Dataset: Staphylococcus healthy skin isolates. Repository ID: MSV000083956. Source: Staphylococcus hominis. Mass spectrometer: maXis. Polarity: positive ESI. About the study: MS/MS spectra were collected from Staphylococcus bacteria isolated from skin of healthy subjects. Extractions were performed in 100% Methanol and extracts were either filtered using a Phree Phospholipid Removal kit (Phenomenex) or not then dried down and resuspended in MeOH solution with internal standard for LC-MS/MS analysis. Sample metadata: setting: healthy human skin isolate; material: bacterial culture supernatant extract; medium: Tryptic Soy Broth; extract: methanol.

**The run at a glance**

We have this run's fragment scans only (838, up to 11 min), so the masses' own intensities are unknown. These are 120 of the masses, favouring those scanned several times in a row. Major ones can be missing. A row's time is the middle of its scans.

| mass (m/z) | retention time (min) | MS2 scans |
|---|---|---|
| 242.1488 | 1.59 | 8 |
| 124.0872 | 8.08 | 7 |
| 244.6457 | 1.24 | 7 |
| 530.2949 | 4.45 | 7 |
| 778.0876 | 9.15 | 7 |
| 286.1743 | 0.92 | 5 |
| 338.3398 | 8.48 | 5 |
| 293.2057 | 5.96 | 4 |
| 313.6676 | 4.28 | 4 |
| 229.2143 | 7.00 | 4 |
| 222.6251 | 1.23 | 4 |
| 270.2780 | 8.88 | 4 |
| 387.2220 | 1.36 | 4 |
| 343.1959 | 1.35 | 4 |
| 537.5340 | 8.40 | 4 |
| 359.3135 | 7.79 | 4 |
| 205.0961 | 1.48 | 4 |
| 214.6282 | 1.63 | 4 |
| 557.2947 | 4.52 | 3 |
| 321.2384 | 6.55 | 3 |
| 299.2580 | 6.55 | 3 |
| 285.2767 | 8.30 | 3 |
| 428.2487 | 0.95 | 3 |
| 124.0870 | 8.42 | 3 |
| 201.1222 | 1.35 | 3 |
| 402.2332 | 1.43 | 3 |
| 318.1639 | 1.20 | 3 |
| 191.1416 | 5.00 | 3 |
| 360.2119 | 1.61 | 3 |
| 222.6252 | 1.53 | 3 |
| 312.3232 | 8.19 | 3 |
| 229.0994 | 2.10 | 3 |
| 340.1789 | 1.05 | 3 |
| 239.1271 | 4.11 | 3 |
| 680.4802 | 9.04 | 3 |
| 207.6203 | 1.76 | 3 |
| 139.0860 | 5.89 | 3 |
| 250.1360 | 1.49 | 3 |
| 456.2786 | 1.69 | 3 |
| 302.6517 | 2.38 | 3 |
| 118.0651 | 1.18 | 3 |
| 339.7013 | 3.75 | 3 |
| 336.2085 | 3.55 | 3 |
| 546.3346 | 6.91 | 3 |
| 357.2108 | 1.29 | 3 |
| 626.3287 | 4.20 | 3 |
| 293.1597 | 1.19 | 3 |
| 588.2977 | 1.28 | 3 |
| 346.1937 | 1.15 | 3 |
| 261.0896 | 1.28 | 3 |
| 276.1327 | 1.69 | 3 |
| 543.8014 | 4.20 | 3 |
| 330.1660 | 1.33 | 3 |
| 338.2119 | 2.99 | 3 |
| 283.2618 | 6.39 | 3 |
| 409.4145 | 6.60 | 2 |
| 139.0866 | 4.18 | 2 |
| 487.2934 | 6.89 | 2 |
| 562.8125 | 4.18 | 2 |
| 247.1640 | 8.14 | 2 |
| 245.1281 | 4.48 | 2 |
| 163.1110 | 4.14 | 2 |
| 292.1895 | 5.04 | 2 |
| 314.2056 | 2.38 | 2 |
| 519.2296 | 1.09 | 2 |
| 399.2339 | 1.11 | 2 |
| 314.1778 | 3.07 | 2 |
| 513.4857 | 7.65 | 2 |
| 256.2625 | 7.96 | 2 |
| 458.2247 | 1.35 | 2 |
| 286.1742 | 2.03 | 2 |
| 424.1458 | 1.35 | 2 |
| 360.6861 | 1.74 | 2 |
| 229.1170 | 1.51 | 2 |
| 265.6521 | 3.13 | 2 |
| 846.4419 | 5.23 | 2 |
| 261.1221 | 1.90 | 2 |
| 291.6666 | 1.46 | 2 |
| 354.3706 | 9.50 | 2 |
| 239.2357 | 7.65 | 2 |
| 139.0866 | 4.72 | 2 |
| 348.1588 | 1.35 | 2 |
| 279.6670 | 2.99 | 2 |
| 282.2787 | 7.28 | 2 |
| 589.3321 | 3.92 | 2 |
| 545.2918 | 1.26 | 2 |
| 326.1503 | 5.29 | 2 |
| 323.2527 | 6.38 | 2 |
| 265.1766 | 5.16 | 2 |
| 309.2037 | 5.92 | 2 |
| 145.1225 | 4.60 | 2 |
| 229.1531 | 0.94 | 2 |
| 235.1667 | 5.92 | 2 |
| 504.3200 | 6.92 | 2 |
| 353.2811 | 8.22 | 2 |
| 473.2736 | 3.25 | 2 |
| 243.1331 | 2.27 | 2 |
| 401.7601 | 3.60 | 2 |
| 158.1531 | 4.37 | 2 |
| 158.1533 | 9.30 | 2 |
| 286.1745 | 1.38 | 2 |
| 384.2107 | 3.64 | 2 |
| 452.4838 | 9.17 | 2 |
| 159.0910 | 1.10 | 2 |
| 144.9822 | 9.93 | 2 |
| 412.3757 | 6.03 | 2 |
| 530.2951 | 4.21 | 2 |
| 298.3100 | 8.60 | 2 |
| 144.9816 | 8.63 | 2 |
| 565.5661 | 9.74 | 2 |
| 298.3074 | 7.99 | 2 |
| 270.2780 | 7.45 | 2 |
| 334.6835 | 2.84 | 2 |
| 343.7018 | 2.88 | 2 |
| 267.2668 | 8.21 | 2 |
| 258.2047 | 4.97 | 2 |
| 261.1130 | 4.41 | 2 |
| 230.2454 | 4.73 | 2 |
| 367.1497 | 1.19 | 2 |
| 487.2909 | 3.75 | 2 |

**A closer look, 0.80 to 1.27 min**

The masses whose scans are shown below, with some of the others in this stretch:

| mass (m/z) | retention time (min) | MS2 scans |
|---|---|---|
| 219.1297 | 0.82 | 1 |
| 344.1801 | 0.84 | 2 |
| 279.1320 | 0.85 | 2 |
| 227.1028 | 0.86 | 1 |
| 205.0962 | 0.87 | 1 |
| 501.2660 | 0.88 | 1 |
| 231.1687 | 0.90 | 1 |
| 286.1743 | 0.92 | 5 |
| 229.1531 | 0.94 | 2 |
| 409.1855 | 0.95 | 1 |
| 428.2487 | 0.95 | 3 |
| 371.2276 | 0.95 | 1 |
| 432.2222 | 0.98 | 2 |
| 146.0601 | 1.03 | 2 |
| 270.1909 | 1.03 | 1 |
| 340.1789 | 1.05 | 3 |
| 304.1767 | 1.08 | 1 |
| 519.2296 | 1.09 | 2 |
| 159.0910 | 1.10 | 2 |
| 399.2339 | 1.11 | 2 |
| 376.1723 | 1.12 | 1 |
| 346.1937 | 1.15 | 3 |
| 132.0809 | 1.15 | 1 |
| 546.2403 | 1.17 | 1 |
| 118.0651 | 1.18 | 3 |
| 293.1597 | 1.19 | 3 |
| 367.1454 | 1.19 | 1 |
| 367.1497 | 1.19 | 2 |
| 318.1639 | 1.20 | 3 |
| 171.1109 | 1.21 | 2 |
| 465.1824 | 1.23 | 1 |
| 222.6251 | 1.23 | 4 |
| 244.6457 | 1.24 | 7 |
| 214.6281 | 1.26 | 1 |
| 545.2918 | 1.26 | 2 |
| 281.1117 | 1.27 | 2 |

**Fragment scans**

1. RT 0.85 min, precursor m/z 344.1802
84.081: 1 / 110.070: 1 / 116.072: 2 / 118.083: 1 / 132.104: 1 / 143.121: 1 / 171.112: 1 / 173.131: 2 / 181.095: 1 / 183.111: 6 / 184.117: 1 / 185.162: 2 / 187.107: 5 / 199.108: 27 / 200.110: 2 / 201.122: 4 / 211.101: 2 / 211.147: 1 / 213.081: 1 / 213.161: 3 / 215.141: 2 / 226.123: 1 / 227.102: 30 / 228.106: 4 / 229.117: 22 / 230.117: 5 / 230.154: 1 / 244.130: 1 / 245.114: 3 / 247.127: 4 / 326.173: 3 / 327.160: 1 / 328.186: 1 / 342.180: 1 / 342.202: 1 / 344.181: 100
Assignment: [M+H]+ of C15H25N3O6; a weak lead is Pro-Glu-Val, CC(C)C(NC(=O)C(CCC(=O)O)NC(=O)C1CCCN1)C(=O)O or something close to it. Confidence 0.61.
Annotated peaks: 344.181 C15H26N3O6+ precursor; 326.173 C15H24N3O5+ (loss of H2O); 247.127 C10H19N2O5+ (loss of C5H7NO); 245.114 C10H17N2O5+ (loss of C5H9NO); 230.117 C14H16NO2+; 229.117 C10H17N2O4+; 227.102 C10H15N2O4+; 213.161 C11H21N2O2+; 201.122 C9H17N2O3+; 199.108 C9H15N2O3+; 187.107 C8H15N2O3+; 183.111 C9H15N2O2+; 181.095 C9H13N2O2+; 173.131 C13H17+; 171.112 C8H15N2O2+; 116.072 C5H10NO2+

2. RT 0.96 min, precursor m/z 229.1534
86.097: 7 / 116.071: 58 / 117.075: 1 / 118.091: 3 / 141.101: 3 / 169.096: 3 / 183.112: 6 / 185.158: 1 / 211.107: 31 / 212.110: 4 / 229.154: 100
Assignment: Ion formula probably C11H21N2O3+. Confidence 0.69. Likely class: Carboxylic acids and derivatives.
Annotated peaks: 229.154 C11H21N2O3+ precursor; 183.112 C9H15N2O2+ (loss of C2H6O); 169.096 C8H13N2O2+ (loss of C3H8O); 141.101 C7H13N2O+ (loss of C4H8O2); 116.071 C5H10NO2+; 86.097 C5H12N+
Candidates for C11H20N2O3 [M+H]+, with the chance of each: H-Ile-Pro-OH, CCC(C)C(N)C(=O)N1CCCC1C(=O)O: 0.06; Leucylproline, CC(C)CC(N)C(=O)N1CCCC1C(=O)O: 0.06; something else: 0.88

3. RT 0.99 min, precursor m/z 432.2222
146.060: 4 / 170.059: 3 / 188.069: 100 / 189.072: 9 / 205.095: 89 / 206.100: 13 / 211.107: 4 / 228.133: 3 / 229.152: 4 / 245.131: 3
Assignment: [M+H]+ of C21H29N5O5; a weak lead is CC(C)CC(NC(=O)C(N)CC(N)=O)C(=O)NC(Cc1c[nH]c2ccccc12)C(=O)O or something close to it. Confidence 0.52.
Annotated peaks: 188.069 C11H10NO2+
Candidates for C21H29N5O5 [M+H]+, with the chance of each: CC(C)CC(NC(=O)C(N)CC(N)=O)C(=O)NC(Cc1c[nH]c2ccccc12)C(=O)O: 0.23; CCC(C)C(NC(=O)C(N)CC(N)=O)C(=O)NC(Cc1c[nH]c2ccccc12)C(=O)O: 0.07; something else: 0.70

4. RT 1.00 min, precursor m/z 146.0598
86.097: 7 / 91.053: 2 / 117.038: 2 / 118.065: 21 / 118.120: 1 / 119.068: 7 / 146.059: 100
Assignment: Ion formula C9H8NO+; adduct and structure open. A better scan would help confirm this. Confidence 0.98.
Annotated peaks: 146.059 C9H8NO+ precursor; 118.065 C8H8N+ (loss of CO); 91.053 C7H7+ (loss of C2HNO)

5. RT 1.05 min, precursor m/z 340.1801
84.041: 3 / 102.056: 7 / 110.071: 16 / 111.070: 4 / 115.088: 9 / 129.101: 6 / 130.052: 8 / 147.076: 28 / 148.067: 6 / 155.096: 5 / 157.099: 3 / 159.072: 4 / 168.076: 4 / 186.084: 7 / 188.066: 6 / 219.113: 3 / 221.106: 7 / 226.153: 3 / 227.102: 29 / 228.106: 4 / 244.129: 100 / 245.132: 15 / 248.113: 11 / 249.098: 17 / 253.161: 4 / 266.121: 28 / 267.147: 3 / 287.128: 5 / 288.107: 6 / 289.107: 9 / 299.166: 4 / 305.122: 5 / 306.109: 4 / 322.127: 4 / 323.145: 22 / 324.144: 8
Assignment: Ion formula probably C18H22N5O2+. A better scan would help confirm this. Some main peaks are unassigned, so the spectrum may be mixed.

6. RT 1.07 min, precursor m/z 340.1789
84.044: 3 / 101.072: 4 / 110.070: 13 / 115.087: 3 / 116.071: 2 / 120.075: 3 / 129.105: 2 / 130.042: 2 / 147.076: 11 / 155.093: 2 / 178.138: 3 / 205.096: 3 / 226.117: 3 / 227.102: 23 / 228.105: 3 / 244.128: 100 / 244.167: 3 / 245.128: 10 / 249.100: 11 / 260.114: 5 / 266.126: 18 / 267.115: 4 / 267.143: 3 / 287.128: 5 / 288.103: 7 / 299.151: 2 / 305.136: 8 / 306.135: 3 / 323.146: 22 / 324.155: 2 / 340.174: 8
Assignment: Ion formula probably C18H22N5O2+. A better scan would help confirm this.

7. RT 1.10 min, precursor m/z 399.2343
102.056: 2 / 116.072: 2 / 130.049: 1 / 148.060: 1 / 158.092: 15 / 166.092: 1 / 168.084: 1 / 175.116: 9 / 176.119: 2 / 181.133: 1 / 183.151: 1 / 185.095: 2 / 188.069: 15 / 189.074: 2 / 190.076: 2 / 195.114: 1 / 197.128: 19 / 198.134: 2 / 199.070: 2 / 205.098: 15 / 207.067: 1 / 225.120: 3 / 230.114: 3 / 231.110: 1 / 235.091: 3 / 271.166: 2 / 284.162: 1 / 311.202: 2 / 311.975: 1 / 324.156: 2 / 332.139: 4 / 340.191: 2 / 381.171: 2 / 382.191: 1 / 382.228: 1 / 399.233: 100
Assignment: By mass alone: 116.072 C5H10NO2+, 102.056 C4H8NO2+. Formula: undetermined. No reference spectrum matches.

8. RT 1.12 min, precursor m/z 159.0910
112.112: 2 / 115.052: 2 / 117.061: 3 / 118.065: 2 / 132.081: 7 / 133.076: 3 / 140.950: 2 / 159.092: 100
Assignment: Tentatively 1,5-Naphthalenediamine, Nc1cccc2c(N)cccc12 (C10H10N2, [M+H]+). Confidence 0.53.
Annotated peaks: 159.092 C10H11N2+ precursor; 133.076 C8H9N2+ (loss of C2H2); 132.081 C9H10N+ (loss of HCN); 118.065 C8H8N+ (loss of C2H3N)
Candidates for C10H10N2 [M+H]+, with the chance of each: 1,5-Naphthalenediamine, Nc1cccc2c(N)cccc12: 0.53; 2-isocyano-N-methyl-2-phenylethenamine, [C-]#[N+]C(=CNC)c1ccccc1: 0.06; something else: 0.41

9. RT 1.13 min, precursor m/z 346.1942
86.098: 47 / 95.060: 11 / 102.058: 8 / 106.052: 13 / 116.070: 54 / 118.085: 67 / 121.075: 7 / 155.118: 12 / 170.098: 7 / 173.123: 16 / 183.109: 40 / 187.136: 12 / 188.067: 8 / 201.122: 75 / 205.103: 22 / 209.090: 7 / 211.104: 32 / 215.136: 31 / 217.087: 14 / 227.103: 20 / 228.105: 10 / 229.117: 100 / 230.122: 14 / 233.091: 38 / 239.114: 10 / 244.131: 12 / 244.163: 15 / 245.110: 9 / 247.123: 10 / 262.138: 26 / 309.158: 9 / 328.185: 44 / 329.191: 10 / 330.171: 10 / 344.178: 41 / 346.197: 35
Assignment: C15H28N3O6+; most likely C15H27N3O6 as [M+H]+. No structure assigned. A better scan would help confirm this. Confidence 0.76.
Annotated peaks: 346.197 C15H28N3O6+ precursor; 328.185 C15H26N3O5+ (loss of H2O); 262.138 C10H20N3O5+ (loss of C5H8O); 244.163 C11H22N3O3+; 244.131 C10H18N3O4+; 233.091 C12H13N2O3+; 229.117 C10H17N2O4+; 227.103 C10H15N2O4+; 217.087 C13H13O3+; 215.136 C10H19N2O3+; 201.122 C9H17N2O3+; 188.067 C6H10N3O4+; 170.098 C12H12N+; 155.118 C8H15N2O+; 121.075 C7H9N2+; 118.085 C5H12NO2+; 116.070 C5H10NO2+; 95.060 C5H7N2+; 86.098 C5H12N+
Candidates for C15H27N3O6 [M+H]+, with the chance of each: Glu-Val-Val, CC(C)C(NC(=O)C(NC(=O)C(N)CCC(=O)O)C(C)C)C(=O)O: 0.26; something else: 0.74

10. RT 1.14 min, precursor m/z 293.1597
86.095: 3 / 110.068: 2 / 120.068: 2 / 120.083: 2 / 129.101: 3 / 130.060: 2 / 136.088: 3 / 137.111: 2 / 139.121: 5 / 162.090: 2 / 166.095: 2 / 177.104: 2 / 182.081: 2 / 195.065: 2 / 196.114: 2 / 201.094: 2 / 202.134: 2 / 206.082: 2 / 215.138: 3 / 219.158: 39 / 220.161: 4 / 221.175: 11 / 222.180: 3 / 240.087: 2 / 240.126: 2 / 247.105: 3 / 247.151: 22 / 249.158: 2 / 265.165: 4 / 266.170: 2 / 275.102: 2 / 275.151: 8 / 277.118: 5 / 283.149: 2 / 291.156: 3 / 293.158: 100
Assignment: Ion formula probably C14H21N4O3+.

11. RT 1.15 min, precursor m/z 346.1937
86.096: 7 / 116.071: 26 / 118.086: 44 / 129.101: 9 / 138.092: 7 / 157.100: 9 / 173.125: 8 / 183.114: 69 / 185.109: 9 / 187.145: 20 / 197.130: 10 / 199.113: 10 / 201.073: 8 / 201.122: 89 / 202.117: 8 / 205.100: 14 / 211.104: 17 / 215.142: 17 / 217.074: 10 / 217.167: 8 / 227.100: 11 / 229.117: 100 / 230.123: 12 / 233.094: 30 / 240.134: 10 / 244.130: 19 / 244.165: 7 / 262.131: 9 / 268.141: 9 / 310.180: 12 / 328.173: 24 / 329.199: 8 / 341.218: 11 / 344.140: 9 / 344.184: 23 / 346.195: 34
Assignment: C15H28N3O6+; most likely C15H27N3O6 as [M+H]+. No structure assigned. Confidence 0.77.
Annotated peaks: 346.195 C15H28N3O6+ precursor; 244.165 C11H22N3O3+; 244.130 C10H18N3O4+; 240.134 C11H18N3O3+; 233.094 C12H13N2O3+; 229.117 C10H17N2O4+; 227.100 C10H15N2O4+; 202.117 C8H16N3O3+; 201.122 C9H17N2O3+; 199.113 C14H15O+; 197.130 C10H17N2O2+; 187.145 C9H19N2O2+; 183.114 C9H15N2O2+; 157.100 C12H13+; 138.092 C8H12NO+; 129.101 C6H13N2O+; 118.086 C5H12NO2+; 116.071 C5H10NO2+; 86.096 C5H12N+
Candidates for C15H27N3O6 [M+H]+, with the chance of each: Glu-Val-Val, CC(C)C(NC(=O)C(NC(=O)C(N)CCC(=O)O)C(C)C)C(=O)O: 0.36; something else: 0.64

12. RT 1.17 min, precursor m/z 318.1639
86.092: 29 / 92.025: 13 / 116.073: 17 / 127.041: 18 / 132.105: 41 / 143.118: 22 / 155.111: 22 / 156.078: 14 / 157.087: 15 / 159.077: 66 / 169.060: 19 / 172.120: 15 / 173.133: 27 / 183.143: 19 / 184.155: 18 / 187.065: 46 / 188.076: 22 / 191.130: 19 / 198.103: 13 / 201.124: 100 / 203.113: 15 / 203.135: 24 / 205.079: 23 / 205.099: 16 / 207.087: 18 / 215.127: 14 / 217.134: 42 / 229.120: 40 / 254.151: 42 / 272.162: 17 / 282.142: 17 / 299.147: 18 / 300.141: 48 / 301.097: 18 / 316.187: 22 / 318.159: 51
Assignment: Mass differences fit 2 H2O to 282.142, CH2O2 + H2O to 254.151. Formula: undetermined. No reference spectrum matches.

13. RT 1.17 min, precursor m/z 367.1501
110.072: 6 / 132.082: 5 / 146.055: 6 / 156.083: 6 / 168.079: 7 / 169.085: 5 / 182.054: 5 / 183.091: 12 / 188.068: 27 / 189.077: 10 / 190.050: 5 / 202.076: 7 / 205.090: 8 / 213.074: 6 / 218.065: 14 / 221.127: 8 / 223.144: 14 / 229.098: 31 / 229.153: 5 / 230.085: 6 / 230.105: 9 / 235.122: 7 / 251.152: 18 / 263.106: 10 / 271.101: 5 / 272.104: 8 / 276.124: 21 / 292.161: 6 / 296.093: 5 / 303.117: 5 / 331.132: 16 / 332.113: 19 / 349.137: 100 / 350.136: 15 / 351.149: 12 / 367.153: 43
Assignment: C17H23N2O7+; most likely C17H22N2O7 as [M+H]+. No structure assigned. A better scan would help confirm this. Confidence 0.92.
Annotated peaks: 367.153 C17H23N2O7+ precursor; 349.137 C17H21N2O6+ (loss of H2O); 332.113 C17H18NO6+ (loss of H2O + NH3); 331.132 C17H19N2O5+ (loss of 2 H2O); 303.117 C12H19N2O7+ (loss of C5H4); 296.093 C17H14NO4+; 276.124 C15H18NO4+ (loss of C2H5NO3); 235.122 C16H15N2+; 229.098 C13H13N2O2+; 223.144 C12H19N2O2+; 221.127 C12H17N2O2+; 218.065 C8H12NO6+; 213.074 C10H13O5+; 190.050 C10H8NO3+; 189.077 C8H13O5+; 183.091 C12H11N2+; 169.085 C9H13O3+; 168.079 C12H10N+; 132.082 C9H10N+

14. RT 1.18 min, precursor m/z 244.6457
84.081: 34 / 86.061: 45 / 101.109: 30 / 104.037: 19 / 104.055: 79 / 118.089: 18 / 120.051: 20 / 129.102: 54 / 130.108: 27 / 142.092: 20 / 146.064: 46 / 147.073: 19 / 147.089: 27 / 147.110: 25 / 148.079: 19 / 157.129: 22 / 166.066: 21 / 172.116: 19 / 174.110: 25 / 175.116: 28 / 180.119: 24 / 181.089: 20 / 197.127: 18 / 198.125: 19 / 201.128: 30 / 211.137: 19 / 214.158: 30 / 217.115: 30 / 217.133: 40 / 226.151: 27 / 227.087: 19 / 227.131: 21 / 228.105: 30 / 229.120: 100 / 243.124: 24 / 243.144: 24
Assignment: Formula: undetermined. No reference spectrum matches.

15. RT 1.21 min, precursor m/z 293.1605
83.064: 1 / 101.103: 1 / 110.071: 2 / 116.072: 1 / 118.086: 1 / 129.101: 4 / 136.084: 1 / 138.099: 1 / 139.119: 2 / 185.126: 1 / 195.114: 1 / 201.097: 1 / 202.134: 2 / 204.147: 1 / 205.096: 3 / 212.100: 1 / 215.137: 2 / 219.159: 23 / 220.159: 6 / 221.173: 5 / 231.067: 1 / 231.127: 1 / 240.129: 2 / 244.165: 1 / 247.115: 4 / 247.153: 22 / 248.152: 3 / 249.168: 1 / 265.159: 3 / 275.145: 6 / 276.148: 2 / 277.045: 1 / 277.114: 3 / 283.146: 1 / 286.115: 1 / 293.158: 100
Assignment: Ion formula probably C14H21N4O3+. Confidence 0.78.
Annotated peaks: 293.158 C14H21N4O3+ precursor; 249.168 C13H21N4O+ (loss of CO2); 247.153 C13H19N4O+ (loss of CH2O2); 219.159 C12H19N4+ (loss of C2H2O3); 215.137 C10H19N2O3+ (loss of C4H2N2); 212.100 C9H14N3O3+ (loss of C5H7N); 205.096 C11H13N2O2+ (loss of C3H8N2O); 202.134 C12H16N3+ (loss of C2H5NO3); 201.097 C7H13N4O3+ (loss of C7H8); 195.114 C10H15N2O2+ (loss of C4H6N2O); 185.126 C9H17N2O2+; 129.101 C6H13N2O+; 118.086 C5H12NO2+; 116.072 C5H10NO2+; 110.071 C5H8N3+

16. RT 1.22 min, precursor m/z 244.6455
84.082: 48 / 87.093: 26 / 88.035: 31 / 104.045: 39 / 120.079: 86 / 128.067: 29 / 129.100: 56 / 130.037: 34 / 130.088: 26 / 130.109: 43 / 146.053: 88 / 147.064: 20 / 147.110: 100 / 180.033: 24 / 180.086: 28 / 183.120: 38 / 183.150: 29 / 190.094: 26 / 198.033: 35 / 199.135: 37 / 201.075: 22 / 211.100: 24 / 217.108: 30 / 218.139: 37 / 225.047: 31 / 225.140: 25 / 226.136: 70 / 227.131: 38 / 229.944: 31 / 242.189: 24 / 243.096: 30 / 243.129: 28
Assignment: Formula: undetermined. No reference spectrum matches.

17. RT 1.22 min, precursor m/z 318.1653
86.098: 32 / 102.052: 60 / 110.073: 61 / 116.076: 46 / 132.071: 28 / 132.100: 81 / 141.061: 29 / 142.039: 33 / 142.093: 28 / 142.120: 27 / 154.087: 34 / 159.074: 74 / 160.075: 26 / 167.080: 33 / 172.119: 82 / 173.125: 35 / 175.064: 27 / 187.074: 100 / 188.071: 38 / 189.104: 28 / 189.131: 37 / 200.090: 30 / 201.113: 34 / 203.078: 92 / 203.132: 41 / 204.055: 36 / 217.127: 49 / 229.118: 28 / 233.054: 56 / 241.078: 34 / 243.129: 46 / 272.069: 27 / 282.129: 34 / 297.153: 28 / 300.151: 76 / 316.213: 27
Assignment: By mass alone: 86.098 C5H12N+. Formula: undetermined. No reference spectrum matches.

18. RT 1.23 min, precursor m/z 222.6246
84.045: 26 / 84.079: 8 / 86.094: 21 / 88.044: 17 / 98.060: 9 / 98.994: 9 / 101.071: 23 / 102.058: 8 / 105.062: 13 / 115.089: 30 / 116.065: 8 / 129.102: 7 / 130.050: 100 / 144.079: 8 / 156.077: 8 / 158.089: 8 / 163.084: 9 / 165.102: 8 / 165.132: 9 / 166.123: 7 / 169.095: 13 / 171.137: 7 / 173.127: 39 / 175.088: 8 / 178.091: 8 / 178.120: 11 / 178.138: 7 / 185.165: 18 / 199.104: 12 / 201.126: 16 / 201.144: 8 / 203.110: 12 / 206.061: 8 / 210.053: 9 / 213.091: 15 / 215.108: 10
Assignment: Formula: undetermined. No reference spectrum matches.

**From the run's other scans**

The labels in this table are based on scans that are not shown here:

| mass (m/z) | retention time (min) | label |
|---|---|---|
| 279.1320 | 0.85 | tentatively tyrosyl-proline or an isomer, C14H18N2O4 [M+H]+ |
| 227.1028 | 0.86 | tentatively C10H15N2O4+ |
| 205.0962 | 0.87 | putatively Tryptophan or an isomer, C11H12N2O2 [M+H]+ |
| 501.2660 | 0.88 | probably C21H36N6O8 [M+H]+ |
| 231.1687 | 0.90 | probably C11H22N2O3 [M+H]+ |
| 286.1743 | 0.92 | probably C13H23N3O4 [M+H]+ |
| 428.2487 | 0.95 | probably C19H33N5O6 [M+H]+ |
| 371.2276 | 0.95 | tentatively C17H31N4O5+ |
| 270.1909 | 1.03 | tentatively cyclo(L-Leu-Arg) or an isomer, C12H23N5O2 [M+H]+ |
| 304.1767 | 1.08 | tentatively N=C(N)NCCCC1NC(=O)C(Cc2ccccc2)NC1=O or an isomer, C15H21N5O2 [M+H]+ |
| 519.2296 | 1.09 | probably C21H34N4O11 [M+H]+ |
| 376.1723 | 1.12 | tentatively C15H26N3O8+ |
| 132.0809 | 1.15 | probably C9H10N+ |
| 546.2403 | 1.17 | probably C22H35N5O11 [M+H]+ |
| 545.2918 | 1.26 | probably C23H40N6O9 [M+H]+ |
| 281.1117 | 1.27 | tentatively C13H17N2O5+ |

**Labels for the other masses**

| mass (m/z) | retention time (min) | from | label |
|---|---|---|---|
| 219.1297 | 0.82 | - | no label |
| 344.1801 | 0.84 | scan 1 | tentatively Pro-Glu-Val or an isomer, C15H25N3O6 [M+H]+ |
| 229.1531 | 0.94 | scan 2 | tentatively C11H21N2O3+ |
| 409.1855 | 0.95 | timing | probably [2M+H]+ of the molecule that gives 205.0962 (putatively Tryptophan or an isomer) |
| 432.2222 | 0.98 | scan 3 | tentatively CC(C)CC(NC(=O)C(N)CC(N)=O)C(=O)NC(Cc1c[nH]c2ccccc12)C(=O)O or an isomer, C21H29N5O5 [M+H]+ |
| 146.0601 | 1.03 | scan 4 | probably C9H8NO+ |
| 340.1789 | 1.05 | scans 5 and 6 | tentatively C18H22N5O2+ (the spectrum may be mixed) |
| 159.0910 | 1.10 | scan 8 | tentatively 1,5-Naphthalenediamine, C10H10N2 [M+H]+, usually a lab contaminant |
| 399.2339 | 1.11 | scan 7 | no label |
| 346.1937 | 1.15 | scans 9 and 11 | probably C15H27N3O6 [M+H]+ |
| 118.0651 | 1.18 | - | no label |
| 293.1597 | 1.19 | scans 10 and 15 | tentatively C14H21N4O3+ |
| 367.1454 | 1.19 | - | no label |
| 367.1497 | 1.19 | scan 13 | probably C17H22N2O7 [M+H]+ |
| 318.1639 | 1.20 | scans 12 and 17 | no label |
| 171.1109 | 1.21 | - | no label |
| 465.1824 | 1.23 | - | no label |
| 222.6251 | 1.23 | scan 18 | no label |
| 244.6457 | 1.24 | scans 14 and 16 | no label |
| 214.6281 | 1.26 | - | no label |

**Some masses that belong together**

- At 0.87 min, 2 masses probably come from one molecule, putatively Tryptophan or an isomer (C11H12N2O2): 205.0962 [M+H]+ and 409.1855 [2M+H]+.